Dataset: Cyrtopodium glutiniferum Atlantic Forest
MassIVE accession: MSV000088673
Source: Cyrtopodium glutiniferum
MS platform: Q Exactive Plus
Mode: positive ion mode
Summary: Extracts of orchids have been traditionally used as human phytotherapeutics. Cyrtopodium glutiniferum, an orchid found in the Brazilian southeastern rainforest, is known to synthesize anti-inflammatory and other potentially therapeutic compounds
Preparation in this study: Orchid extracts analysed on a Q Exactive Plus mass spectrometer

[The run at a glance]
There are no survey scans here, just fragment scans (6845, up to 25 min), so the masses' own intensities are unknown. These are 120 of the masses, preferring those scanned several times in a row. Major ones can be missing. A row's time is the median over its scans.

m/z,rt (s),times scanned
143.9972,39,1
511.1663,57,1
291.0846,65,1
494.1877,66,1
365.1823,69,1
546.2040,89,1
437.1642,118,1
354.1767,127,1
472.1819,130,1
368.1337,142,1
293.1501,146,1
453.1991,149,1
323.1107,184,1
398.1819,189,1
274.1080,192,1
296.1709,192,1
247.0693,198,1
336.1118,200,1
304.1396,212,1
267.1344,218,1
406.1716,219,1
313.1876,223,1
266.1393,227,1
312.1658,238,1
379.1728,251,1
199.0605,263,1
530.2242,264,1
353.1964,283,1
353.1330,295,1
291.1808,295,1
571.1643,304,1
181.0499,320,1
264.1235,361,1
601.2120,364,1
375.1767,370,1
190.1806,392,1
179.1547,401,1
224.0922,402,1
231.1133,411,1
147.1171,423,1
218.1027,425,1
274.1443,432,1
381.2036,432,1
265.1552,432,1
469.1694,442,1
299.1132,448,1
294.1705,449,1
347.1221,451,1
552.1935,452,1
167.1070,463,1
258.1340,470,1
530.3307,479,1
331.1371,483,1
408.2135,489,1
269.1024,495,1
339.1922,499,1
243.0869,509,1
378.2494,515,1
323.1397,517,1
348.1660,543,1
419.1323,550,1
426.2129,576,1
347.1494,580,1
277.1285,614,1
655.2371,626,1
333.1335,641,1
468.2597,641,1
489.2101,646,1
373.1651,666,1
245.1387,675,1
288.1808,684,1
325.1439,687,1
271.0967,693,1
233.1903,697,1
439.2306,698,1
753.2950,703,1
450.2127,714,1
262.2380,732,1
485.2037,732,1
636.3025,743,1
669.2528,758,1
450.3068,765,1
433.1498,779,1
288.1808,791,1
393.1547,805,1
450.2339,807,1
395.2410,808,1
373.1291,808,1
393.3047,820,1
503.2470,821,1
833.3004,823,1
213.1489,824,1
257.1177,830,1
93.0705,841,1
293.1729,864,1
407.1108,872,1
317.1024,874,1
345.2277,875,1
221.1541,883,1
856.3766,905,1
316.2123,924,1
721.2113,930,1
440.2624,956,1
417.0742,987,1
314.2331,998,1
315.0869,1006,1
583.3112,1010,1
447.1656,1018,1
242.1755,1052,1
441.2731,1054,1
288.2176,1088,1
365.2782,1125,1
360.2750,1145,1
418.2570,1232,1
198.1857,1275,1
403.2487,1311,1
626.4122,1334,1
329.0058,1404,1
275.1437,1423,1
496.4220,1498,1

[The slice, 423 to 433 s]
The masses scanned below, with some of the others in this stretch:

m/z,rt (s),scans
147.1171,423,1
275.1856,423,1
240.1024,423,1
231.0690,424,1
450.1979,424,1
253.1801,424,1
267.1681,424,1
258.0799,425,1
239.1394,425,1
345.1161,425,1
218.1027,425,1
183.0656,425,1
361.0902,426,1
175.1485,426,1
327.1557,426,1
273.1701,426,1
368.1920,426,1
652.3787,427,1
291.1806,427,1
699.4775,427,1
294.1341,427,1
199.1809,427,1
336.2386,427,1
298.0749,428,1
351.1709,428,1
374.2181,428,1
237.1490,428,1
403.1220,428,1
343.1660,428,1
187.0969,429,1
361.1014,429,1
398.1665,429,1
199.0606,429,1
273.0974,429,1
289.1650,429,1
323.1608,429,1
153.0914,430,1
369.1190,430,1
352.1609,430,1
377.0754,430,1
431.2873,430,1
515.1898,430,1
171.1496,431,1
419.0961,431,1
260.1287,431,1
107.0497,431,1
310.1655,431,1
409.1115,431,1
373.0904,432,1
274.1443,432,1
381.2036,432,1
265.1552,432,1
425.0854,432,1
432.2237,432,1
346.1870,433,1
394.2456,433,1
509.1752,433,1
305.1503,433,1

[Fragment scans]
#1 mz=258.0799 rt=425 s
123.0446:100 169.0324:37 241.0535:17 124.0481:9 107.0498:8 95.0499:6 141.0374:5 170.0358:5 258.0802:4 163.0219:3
The ion is C11H16NO4S+. (p = 1.00). Class: Carboxylic acids and derivatives.
Peak formulas, by exact mass: 258.0802 = C11H16NO4S+ (precursor); 241.0535 = C11H13O4S+ (NH3 lost); 169.0324 = C8H9O2S+ (C3H7NO2 lost); 141.0374 = C7H9OS+ (C4H7NO3 lost); 123.0446 = C7H7O2+ (C4H9NO2S lost); 107.0498 = C7H7O+ (C4H9NO3S lost); 95.0499 = C6H7O+ (C5H9NO3S lost)

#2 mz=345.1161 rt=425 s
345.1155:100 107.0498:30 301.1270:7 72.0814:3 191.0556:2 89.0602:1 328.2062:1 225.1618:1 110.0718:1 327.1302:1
Likely formula C13H22O9 ([M+Na]+, ion C13H22NaO9+). This ion alone may not settle the call. (p = 0.92).
Peak formulas, by exact mass: 345.1155 = C13H22NaO9+ (precursor); 301.1270 = C12H22NaO7+ (CO2 lost); 191.0556 = C7H11O6+ (C6H11NaO3 lost); 107.0498 = C7H7O+

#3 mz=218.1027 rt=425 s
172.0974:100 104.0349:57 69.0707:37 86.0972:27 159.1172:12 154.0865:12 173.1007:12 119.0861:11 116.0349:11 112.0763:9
Likely formula C9H15NO5 ([M+H]+, ion C9H16NO5+). (p = 1.00). Class: Carboxylic acids and derivatives.
Peak formulas, by exact mass: 172.0974 = C8H14NO3+ (CH2O2 lost); 154.0865 = C8H12NO2+ (CH2O2 + H2O lost); 116.0349 = C4H6NO3+ (C5H10O2 lost); 112.0763 = C6H10NO+ (C3H6O4 lost); 104.0349 = C3H6NO3+ (C6H10O2 lost); 86.0972 = C5H12N+ (C4H4O5 lost); 69.0707 = C5H9+ (C4H7NO5 lost)
Possible structures for C9H15NO5 [M+H]+ (probability): 0.17 2-[(2-carboxyacetyl)amino]-3-methylpentanoic acid, CCC(C)C(NC(=O)CC(=O)O)C(=O)O (in silico); 0.83 other

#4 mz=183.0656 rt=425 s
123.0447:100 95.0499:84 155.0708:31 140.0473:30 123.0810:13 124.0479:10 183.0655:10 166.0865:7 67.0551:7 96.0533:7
Likely formula C9H10O4 ([M+H]+, ion C9H11O4+). (p = 0.95).
Peak formulas, by exact mass: 183.0655 = C9H11O4+ (precursor); 155.0708 = C8H11O3+ (CO lost); 140.0473 = C7H8O3+•; 123.0447 = C7H7O2+ (C2H4O2 lost); 95.0499 = C6H7O+ (C3H4O3 lost); 67.0551 = C5H7+ (C4H4O4 lost)
Possible structures for C9H10O4 [M+H]+ (probability): 0.14 Syringaldehyde, COc1cc(C=O)cc(OC)c1O; 0.03 5-hydroxy-2,4-dimethoxybenzaldehyde, COc1cc(OC)c(C=O)cc1O; 0.03 4-hydroxy-2,5-dimethoxybenzaldehyde, COc1cc(C=O)c(OC)cc1O; 0.80 other

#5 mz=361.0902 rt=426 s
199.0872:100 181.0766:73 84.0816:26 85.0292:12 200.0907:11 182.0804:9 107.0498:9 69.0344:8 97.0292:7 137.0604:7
Comes out with scan 2, and the two masses fit one molecule, C13H22O9, as [M+Na]+ there and [M+K]+ here. From this scan alone: Fragments with one fitting formula: 137.0604 C8H9O2+, 107.0498 C7H7O+, 97.0292 C5H5O2+, 85.0292 C4H5O2+, 84.0816 C5H10N+, 69.0344 C4H5O+.

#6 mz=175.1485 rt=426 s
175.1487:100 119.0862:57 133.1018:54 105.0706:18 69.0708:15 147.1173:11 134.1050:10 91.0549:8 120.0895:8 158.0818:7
The ion is C13H19+. (p = 1.00).
Peak formulas, by exact mass: 175.1487 = C13H19+ (precursor); 147.1173 = C11H15+ (C2H4 lost); 133.1018 = C10H13+ (C3H6 lost); 119.0862 = C9H11+ (C4H8 lost); 105.0706 = C8H9+ (C5H10 lost); 91.0549 = C7H7+ (C6H12 lost); 69.0708 = C5H9+ (C8H10 lost)
Possible structures for C13H20O [M+H-H2O]+ (probability): 0.12 2,5,5-trimethyl-1,3,6,7-tetrahydronaphthalen-2-ol, CC1(O)CC=C2C(=CCCC2(C)C)C1; 0.03 CC1=CC2=CC(O)CC(C)(C)C2CC1 (in silico); 0.85 other

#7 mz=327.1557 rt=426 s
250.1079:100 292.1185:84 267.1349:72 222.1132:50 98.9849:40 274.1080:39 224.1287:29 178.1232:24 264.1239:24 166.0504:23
Best ion formula, uncertain: C15H23N2O6+. (p = 0.52).
Peak formulas, by exact mass: 292.1185 = C15H18NO5+ (H2O + NH3 lost); 274.1080 = C15H16NO4+ (2 H2O + NH3 lost); 267.1349 = C13H19N2O4+ (C2H4O2 lost); 264.1239 = C14H18NO4+ (CH5NO2 lost); 250.1079 = C13H16NO4+ (C2H7NO2 lost); 224.1287 = C12H18NO3+ (C3H5NO3 lost); 222.1132 = C12H16NO3+ (C3H7NO3 lost); 178.1232 = C11H16NO+ (C4H7NO5 lost); 166.0504 = C8H8NO3+ (C7H15NO3 lost)

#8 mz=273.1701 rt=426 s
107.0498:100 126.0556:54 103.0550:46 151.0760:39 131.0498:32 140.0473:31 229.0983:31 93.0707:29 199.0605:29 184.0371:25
Best ion formula, uncertain: C14H25O5+. (p = 0.82).
Peak formulas, by exact mass: 140.0473 = C7H8O3+•; 131.0498 = C9H7O+; 107.0498 = C7H7O+; 103.0550 = C8H7+; 93.0707 = C7H9+ (C7H16O5 lost)
Possible structures for C14H24O5 [M+H]+ (probability): 0.14 COC1OC2(C)CCC3CCCC(CCO)C31OO2; 0.04 COC(CO)CC(OC)C(C)C1CC(C)=CC(=O)O1; 0.82 other

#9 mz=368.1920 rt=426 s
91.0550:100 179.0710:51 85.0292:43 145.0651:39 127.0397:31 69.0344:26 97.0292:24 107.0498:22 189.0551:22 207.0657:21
Fragments with one fitting formula: 145.0651 C10H9O+, 127.0397 C6H7O3+, 107.0498 C7H7O+, 97.0292 C5H5O2+, 91.0550 C7H7+, 85.0292 C4H5O2+.

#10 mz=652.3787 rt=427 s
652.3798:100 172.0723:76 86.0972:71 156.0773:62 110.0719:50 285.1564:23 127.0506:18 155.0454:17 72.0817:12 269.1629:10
Likely formula C29H49N9O8 ([M+H]+, ion C29H50N9O8+). (p = 0.99).
Peak formulas, by exact mass: 652.3798 = C29H50N9O8+ (precursor); 269.1629 = C12H21N4O3+; 172.0723 = C6H10N3O3+; 156.0773 = C6H10N3O2+; 155.0454 = C6H7N2O3+; 127.0506 = C5H7N2O2+; 110.0719 = C5H8N3+; 86.0972 = C5H12N+; 72.0817 = C4H10N+

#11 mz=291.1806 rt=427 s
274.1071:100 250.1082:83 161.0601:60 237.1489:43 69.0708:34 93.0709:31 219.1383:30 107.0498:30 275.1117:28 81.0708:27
Mass differences fit 3 H2O to 237.1489. Fragments with one fitting formula: 93.0709 C7H9+.

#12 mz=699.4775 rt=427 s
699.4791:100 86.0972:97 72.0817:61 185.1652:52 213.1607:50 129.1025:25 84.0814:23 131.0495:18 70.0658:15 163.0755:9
Likely formula C33H62N8O8 ([M+H]+, ion C33H63N8O8+). (p = 0.99). Class: Carboxylic acids and derivatives.
Peak formulas, by exact mass: 699.4791 = C33H63N8O8+ (precursor); 213.1607 = C11H21N2O2+; 185.1652 = C10H21N2O+; 163.0755 = C10H11O2+; 131.0495 = C9H7O+; 129.1025 = C6H13N2O+; 86.0972 = C5H12N+; 84.0814 = C5H10N+; 72.0817 = C4H10N+; 70.0658 = C4H8N+

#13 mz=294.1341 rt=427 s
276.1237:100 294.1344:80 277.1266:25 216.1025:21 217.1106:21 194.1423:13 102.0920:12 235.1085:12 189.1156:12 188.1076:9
Likely formula C15H19NO5 ([M+H]+, ion C15H20NO5+). (p = 0.71).
Peak formulas, by exact mass: 294.1344 = C15H20NO5+ (precursor); 276.1237 = C15H18NO4+ (H2O lost); 217.1106 = C13H15NO2+•; 216.1025 = C13H14NO2+ (C2H6O3 lost); 189.1156 = C12H15NO+•; 188.1076 = C12H14NO+ (C3H6O4 lost); 102.0920 = C5H12NO+ (C10H8O4 lost)

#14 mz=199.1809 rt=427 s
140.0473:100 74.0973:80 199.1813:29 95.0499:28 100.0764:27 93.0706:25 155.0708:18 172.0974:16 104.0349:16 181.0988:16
Best ion formula, uncertain: C11H23N2O+. A better scan would help confirm this.

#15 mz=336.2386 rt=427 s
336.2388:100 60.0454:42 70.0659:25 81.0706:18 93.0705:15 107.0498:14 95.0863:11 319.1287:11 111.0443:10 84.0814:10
Best ion formula, uncertain: C16H34NO6+. (p = 0.65).
Peak formulas, by exact mass: 336.2388 = C16H34NO6+ (precursor); 111.0443 = C6H7O2+; 107.0498 = C7H7O+; 95.0863 = C7H11+; 93.0705 = C7H9+; 84.0814 = C5H10N+; 81.0706 = C6H9+; 70.0659 = C4H8N+; 60.0454 = C2H6NO+

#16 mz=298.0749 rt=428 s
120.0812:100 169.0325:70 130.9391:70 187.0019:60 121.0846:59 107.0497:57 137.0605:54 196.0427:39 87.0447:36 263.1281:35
The ion is C13H16NO5S+. A better scan would help confirm this. (p = 0.92).
Peak formulas, by exact mass: 169.0325 = C8H9O2S+ (C5H7NO3 lost); 137.0605 = C8H9O2+ (C5H7NO3S lost); 120.0812 = C8H10N+ (C5H6O5S lost); 107.0497 = C7H7O+ (C6H9NO4S lost); 87.0447 = C4H7O2+

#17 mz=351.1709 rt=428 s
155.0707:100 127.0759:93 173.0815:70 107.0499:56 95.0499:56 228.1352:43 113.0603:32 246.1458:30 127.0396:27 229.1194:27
Fragments with one fitting formula: 155.0707 C8H11O3+, 127.0759 C7H11O2+, 127.0396 C6H7O3+, 113.0603 C6H9O2+, 107.0499 C7H7O+, 95.0499 C6H7O+.

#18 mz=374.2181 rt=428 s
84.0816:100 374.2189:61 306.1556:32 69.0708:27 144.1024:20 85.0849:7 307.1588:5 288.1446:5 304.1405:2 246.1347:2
Best ion formula, uncertain: C18H32NO7+. (p = 0.66).
Peak formulas, by exact mass: 374.2189 = C18H32NO7+ (precursor); 306.1556 = C13H24NO7+ (C5H8 lost); 144.1024 = C7H14NO2+; 84.0816 = C5H10N+; 69.0708 = C5H9+

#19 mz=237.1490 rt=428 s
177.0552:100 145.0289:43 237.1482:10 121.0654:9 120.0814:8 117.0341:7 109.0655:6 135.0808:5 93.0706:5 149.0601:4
Best ion formula, uncertain: C14H21O3+. Much of the strong signal is not assigned to this ion.

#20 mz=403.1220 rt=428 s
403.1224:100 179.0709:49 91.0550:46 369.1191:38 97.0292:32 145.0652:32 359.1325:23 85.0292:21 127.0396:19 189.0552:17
Likely formula C15H24O11 ([M+Na]+, ion C15H24NaO11+). (p = 0.75).
Peak formulas, by exact mass: 403.1224 = C15H24NaO11+ (precursor); 359.1325 = C14H24NaO9+ (CO2 lost); 189.0552 = C11H9O3+; 179.0709 = C10H11O3+; 145.0652 = C10H9O+; 127.0396 = C6H7O3+; 97.0292 = C5H5O2+; 91.0550 = C7H7+; 85.0292 = C4H5O2+

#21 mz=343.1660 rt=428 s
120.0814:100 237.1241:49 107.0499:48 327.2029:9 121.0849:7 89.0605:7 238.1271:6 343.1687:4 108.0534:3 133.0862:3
Likely formula C19H22N2O4 ([M+H]+, ion C19H23N2O4+). (p = 0.97). Class: Carboxylic acids and derivatives.
Peak formulas, by exact mass: 343.1687 = C19H23N2O4+ (precursor); 237.1241 = C12H17N2O3+ (C7H6O lost); 120.0814 = C8H10N+; 107.0499 = C7H7O+

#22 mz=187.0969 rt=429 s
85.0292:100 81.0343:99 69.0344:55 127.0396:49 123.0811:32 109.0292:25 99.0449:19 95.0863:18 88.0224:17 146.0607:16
Likely formula C9H14O4 ([M+H]+, ion C9H15O4+). (p = 0.82).
Peak formulas, by exact mass: 127.0396 = C6H7O3+ (C3H8O lost); 123.0811 = C8H11O+ (CH2O2 + H2O lost); 109.0292 = C6H5O2+; 99.0449 = C5H7O2+ (C4H8O2 lost); 95.0863 = C7H11+ (C2H4O4 lost); 85.0292 = C4H5O2+ (C5H10O2 lost); 81.0343 = C5H5O+ (C4H10O3 lost); 69.0344 = C4H5O+ (C5H10O3 lost)

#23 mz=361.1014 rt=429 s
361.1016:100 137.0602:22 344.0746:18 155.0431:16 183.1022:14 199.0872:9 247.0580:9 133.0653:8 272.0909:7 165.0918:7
Likely formula C15H18N2O7 ([M+Na]+, ion C15H18N2NaO7+). (p = 0.94).
Peak formulas, by exact mass: 361.1016 = C15H18N2NaO7+ (precursor); 272.0909 = C13H15NNaO4+ (C2H3NO3 lost); 247.0580 = C8H11N2O7+ (C7H7Na lost); 199.0872 = C12H11N2O+ (C3H7NaO6 lost); 183.1022 = C10H15O3+ (C5H3N2NaO4 lost); 165.0918 = C10H13O2+ (C5H5N2NaO5 lost); 155.0431 = C4H8N2NaO3+; 137.0602 = C8H9O2+; 133.0653 = C9H9O+

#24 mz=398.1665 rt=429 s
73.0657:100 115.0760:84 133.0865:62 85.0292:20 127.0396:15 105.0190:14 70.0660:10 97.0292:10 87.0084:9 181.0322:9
Appears at about the same time as scan 20, and together they fit one molecule, C15H24O11, as [M+Na]+ there and [M+NH4]+ here. So this ion is probably C15H28NO11+.
Peak formulas, by exact mass: 133.0865 = C6H13O3+; 127.0396 = C6H7O3+; 115.0760 = C6H11O2+; 105.0190 = C3H5O4+; 97.0292 = C5H5O2+; 87.0084 = C3H3O3+; 85.0292 = C4H5O2+; 73.0657 = C4H9O+

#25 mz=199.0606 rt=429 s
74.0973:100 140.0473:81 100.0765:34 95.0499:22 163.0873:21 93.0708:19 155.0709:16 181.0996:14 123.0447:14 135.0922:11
Likely formula C9H10O5 ([M+H]+, ion C9H11O5+).

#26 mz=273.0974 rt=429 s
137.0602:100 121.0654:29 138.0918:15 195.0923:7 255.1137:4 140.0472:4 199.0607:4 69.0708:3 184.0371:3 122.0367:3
Likely formula C12H16O7 ([M+H]+, ion C12H17O7+). (p = 0.95).
Peak formulas, by exact mass: 137.0602 = C8H9O2+ (C4H8O5 lost); 121.0654 = C8H9O+ (C4H8O6 lost)

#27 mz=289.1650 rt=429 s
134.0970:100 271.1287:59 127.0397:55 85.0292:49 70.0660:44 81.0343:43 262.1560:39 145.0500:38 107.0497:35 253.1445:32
Mass differences fit HCN to 262.1560, 2 H2O to 253.1445. Fragments with one fitting formula: 145.0500 C6H9O4+, 134.0970 C9H12N+, 127.0397 C6H7O3+, 85.0292 C4H5O2+, 81.0343 C5H5O+, 70.0660 C4H8N+.

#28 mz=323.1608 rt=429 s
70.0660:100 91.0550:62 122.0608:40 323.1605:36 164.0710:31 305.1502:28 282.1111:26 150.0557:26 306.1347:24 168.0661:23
Best ion formula, uncertain: C16H23N2O5+. (p = 0.79).
Peak formulas, by exact mass: 323.1605 = C16H23N2O5+ (precursor); 306.1347 = C16H20NO5+ (NH3 lost); 305.1502 = C16H21N2O4+ (H2O lost); 168.0661 = C8H10NO3+ (C8H13NO2 lost); 164.0710 = C9H10NO2+ (C7H13NO3 lost); 150.0557 = C8H8NO2+ (C8H15NO3 lost); 122.0608 = C7H8NO+; 91.0550 = C7H7+; 70.0660 = C4H8N+

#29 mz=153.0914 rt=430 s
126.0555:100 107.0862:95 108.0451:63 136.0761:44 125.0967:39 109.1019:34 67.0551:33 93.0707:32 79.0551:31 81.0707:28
Likely formula C9H12O2 ([M+H]+, ion C9H13O2+). (p = 0.73).
Peak formulas, by exact mass: 125.0967 = C8H13O+ (CO lost); 109.1019 = C8H13+ (CO2 lost); 107.0862 = C8H11+ (CH2O2 lost); 93.0707 = C7H9+ (C2H4O2 lost); 81.0707 = C6H9+ (C3H4O2 lost); 79.0551 = C6H7+ (C3H6O2 lost); 67.0551 = C5H7+ (C4H6O2 lost)

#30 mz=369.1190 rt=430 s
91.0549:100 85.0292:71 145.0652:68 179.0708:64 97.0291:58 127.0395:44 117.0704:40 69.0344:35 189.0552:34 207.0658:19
The ion is C17H21O9+. (p = 0.99).
Peak formulas, by exact mass: 207.0658 = C11H11O4+ (C6H10O5 lost); 189.0552 = C11H9O3+ (C6H12O6 lost); 179.0708 = C10H11O3+ (C7H10O6 lost); 145.0652 = C10H9O+; 127.0395 = C6H7O3+; 117.0704 = C9H9+; 97.0291 = C5H5O2+; 91.0549 = C7H7+; 85.0292 = C4H5O2+; 69.0344 = C4H5O+

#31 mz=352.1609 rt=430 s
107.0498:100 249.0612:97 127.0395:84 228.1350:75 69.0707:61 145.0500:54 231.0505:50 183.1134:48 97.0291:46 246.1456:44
The ion is C14H26NO9+. (p = 0.99).
Peak formulas, by exact mass: 249.0612 = C9H13O8+ (C5H13NO lost); 145.0500 = C6H9O4+; 127.0395 = C6H7O3+; 107.0498 = C7H7O+; 97.0291 = C5H5O2+; 69.0707 = C5H9+

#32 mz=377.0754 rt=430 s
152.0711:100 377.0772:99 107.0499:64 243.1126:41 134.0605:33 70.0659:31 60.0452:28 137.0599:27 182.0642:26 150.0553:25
Appears at about the same time as scan 23, and the two masses fit one molecule, C15H18N2O7, as [M+Na]+ there and [M+K]+ here. From this scan alone: Fragments with one fitting formula: 152.0711 C8H10NO2+, 150.0553 C8H8NO2+, 107.0499 C7H7O+, 70.0659 C4H8N+, 60.0452 C2H6NO+.

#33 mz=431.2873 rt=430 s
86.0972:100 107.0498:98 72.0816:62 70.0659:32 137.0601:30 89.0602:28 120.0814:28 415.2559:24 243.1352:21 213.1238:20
Likely formula C20H38N4O6 ([M+H]+, ion C20H39N4O6+). A better scan would help confirm this. (p = 0.89).
Peak formulas, by exact mass: 243.1352 = C11H19N2O4+ (C9H20N2O2 lost); 213.1238 = C10H17N2O3+; 137.0601 = C8H9O2+; 120.0814 = C8H10N+; 107.0498 = C7H7O+; 89.0602 = C4H9O2+; 86.0972 = C5H12N+; 72.0816 = C4H10N+; 70.0659 = C4H8N+

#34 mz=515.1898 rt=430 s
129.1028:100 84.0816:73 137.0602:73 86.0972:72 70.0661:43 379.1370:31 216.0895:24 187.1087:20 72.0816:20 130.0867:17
Fragments with one fitting formula: 130.0867 C6H12NO2+, 129.1028 C6H13N2O+, 86.0972 C5H12N+, 84.0816 C5H10N+, 72.0816 C4H10N+.

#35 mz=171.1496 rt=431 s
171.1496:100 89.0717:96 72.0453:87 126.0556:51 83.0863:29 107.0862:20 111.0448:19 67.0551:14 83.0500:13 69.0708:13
Likely formula C9H18N2O ([M+H]+, ion C9H19N2O+). (p = 0.88).
Peak formulas, by exact mass: 171.1496 = C9H19N2O+ (precursor); 107.0862 = C8H11+; 89.0717 = C3H9N2O+ (C6H10 lost); 83.0863 = C6H11+ (C3H8N2O lost); 83.0500 = C5H7O+ (C4H12N2 lost); 72.0453 = C3H6NO+ (C6H13N lost); 69.0708 = C5H9+ (C4H10N2O lost); 67.0551 = C5H7+ (C4H12N2O lost)
Possible structures for C9H18N2O [M+H]+ (probability): 0.19 3-Cyclohexyl-1,1-dimethylurea, CN(C)C(=O)NC1CCCCC1; 0.81 other

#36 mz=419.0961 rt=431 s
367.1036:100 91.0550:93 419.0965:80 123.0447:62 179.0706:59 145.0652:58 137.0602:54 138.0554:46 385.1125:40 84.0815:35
Elutes with scan 20, and together they fit one molecule, C15H24O11, as [M+Na]+ there and [M+K]+ here. Going by this scan only: Fragments with one fitting formula: 145.0652 C10H9O+, 138.0554 C7H8NO2+, 123.0447 C7H7O2+, 91.0550 C7H7+, 84.0815 C5H10N+.

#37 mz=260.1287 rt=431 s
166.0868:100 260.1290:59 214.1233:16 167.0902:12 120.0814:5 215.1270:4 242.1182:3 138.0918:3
Likely formula C15H17NO3 ([M+H]+, ion C15H18NO3+). (p = 0.94).
Peak formulas, by exact mass: 260.1290 = C15H18NO3+ (precursor); 214.1233 = C14H16NO+ (CH2O2 lost); 166.0868 = C9H12NO2+ (C6H6O lost); 120.0814 = C8H10N+ (C7H8O3 lost)

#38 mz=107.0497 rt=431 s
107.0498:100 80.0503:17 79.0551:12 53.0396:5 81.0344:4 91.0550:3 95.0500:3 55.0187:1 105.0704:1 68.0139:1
The ion is C7H7O+. (p = 0.98).
Peak formulas, by exact mass: 81.0344 = C5H5O+ (C2H2 lost); 79.0551 = C6H7+ (CO lost); 55.0187 = C3H3O+ (C4H4 lost); 53.0396 = C4H5+ (C3H2O lost)

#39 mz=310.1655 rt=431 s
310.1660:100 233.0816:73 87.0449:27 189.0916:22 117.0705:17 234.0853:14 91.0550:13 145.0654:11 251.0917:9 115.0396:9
The ion is C16H24NO5+. (p = 0.96).
Peak formulas, by exact mass: 310.1660 = C16H24NO5+ (precursor); 233.0816 = C13H13O4+; 189.0916 = C12H13O2+ (C4H11NO3 lost); 145.0654 = C10H9O+ (C6H15NO4 lost); 117.0705 = C9H9+ (C7H15NO5 lost); 115.0396 = C5H7O3+ (C11H17NO2 lost); 91.0550 = C7H7+; 87.0449 = C4H7O2+

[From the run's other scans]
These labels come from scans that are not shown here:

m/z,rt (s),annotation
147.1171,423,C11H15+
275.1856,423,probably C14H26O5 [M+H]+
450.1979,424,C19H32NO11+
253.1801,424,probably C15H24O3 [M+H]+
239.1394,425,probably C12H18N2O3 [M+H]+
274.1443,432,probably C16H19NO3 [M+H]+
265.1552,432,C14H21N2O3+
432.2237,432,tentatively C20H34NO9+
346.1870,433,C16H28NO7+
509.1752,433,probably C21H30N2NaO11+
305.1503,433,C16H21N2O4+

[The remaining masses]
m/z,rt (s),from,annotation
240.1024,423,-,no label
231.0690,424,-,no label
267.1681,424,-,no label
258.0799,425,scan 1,C11H16NO4S+
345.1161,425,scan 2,probably C13H22O9 [M+Na]+
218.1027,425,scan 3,probably C9H15NO5 [M+H]+
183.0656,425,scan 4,probably C9H10O4 [M+H]+
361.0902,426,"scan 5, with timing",probably [M+K]+ of the molecule that gives 345.1161 (C13H22O9)
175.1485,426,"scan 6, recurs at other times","C13H19+ (perhaps background, or a peak's tail)"
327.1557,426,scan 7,tentatively C15H23N2O6+
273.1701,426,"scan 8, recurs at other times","tentatively C14H25O5+ (perhaps background, or a peak's tail)"
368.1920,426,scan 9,no label
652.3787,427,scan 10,probably C29H49N9O8 [M+H]+
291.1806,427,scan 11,no label
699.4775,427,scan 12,probably C33H62N8O8 [M+H]+
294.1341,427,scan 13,probably C15H19NO5 [M+H]+
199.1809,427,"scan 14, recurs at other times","tentatively C11H23N2O+ (perhaps background, or a peak's tail)"
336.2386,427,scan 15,tentatively C16H34NO6+
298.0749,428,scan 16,probably C13H16NO5S+
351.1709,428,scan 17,no label
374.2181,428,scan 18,tentatively C18H32NO7+
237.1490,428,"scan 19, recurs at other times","tentatively C14H21O3+ (the spectrum may be mixed) (perhaps background, or a peak's tail)"
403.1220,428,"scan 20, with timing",probably [M+Na]+ of the molecule that gives 398.1665 (C15H24O11)
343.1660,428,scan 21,probably C19H22N2O4 [M+H]+
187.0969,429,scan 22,probably C9H14O4 [M+H]+
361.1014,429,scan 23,probably C15H18N2O7 [M+Na]+
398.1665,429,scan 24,probably C15H24O11 [M+NH4]+
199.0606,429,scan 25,probably C9H10O5 [M+H]+
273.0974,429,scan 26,probably C12H16O7 [M+H]+
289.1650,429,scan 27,no label
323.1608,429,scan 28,tentatively C16H23N2O5+
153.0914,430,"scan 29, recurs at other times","probably C9H12O2 [M+H]+ (perhaps background, or a peak's tail)"
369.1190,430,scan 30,C17H21O9+
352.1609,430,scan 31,C14H26NO9+
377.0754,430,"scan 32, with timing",probably [M+K]+ of the molecule that gives 361.1014 (C15H18N2O7)
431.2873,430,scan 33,probably C20H38N4O6 [M+H]+
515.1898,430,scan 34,no label
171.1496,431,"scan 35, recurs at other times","probably C9H18N2O [M+H]+ (perhaps background, or a peak's tail)"
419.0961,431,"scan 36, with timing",probably [M+K]+ of the molecule that gives 398.1665 (C15H24O11)
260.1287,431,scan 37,probably C15H17NO3 [M+H]+
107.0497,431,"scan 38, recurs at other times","C7H7O+ (perhaps background, or a peak's tail)"
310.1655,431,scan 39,C16H24NO5+
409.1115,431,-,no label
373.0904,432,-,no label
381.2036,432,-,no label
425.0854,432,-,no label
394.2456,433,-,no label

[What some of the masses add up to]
- At 425 s, 2 masses probably come from one molecule, C13H22O9: 345.1161 [M+Na]+ and 361.0902 [M+K]+.
- At 429 s, 2 masses probably come from one molecule, C15H18N2O7: 361.1014 [M+Na]+ and 377.0754 [M+K]+.
- At 429 s, 3 masses probably come from one molecule, C15H24O11: 398.1665 [M+NH4]+, 403.1220 [M+Na]+ and 419.0961 [M+K]+.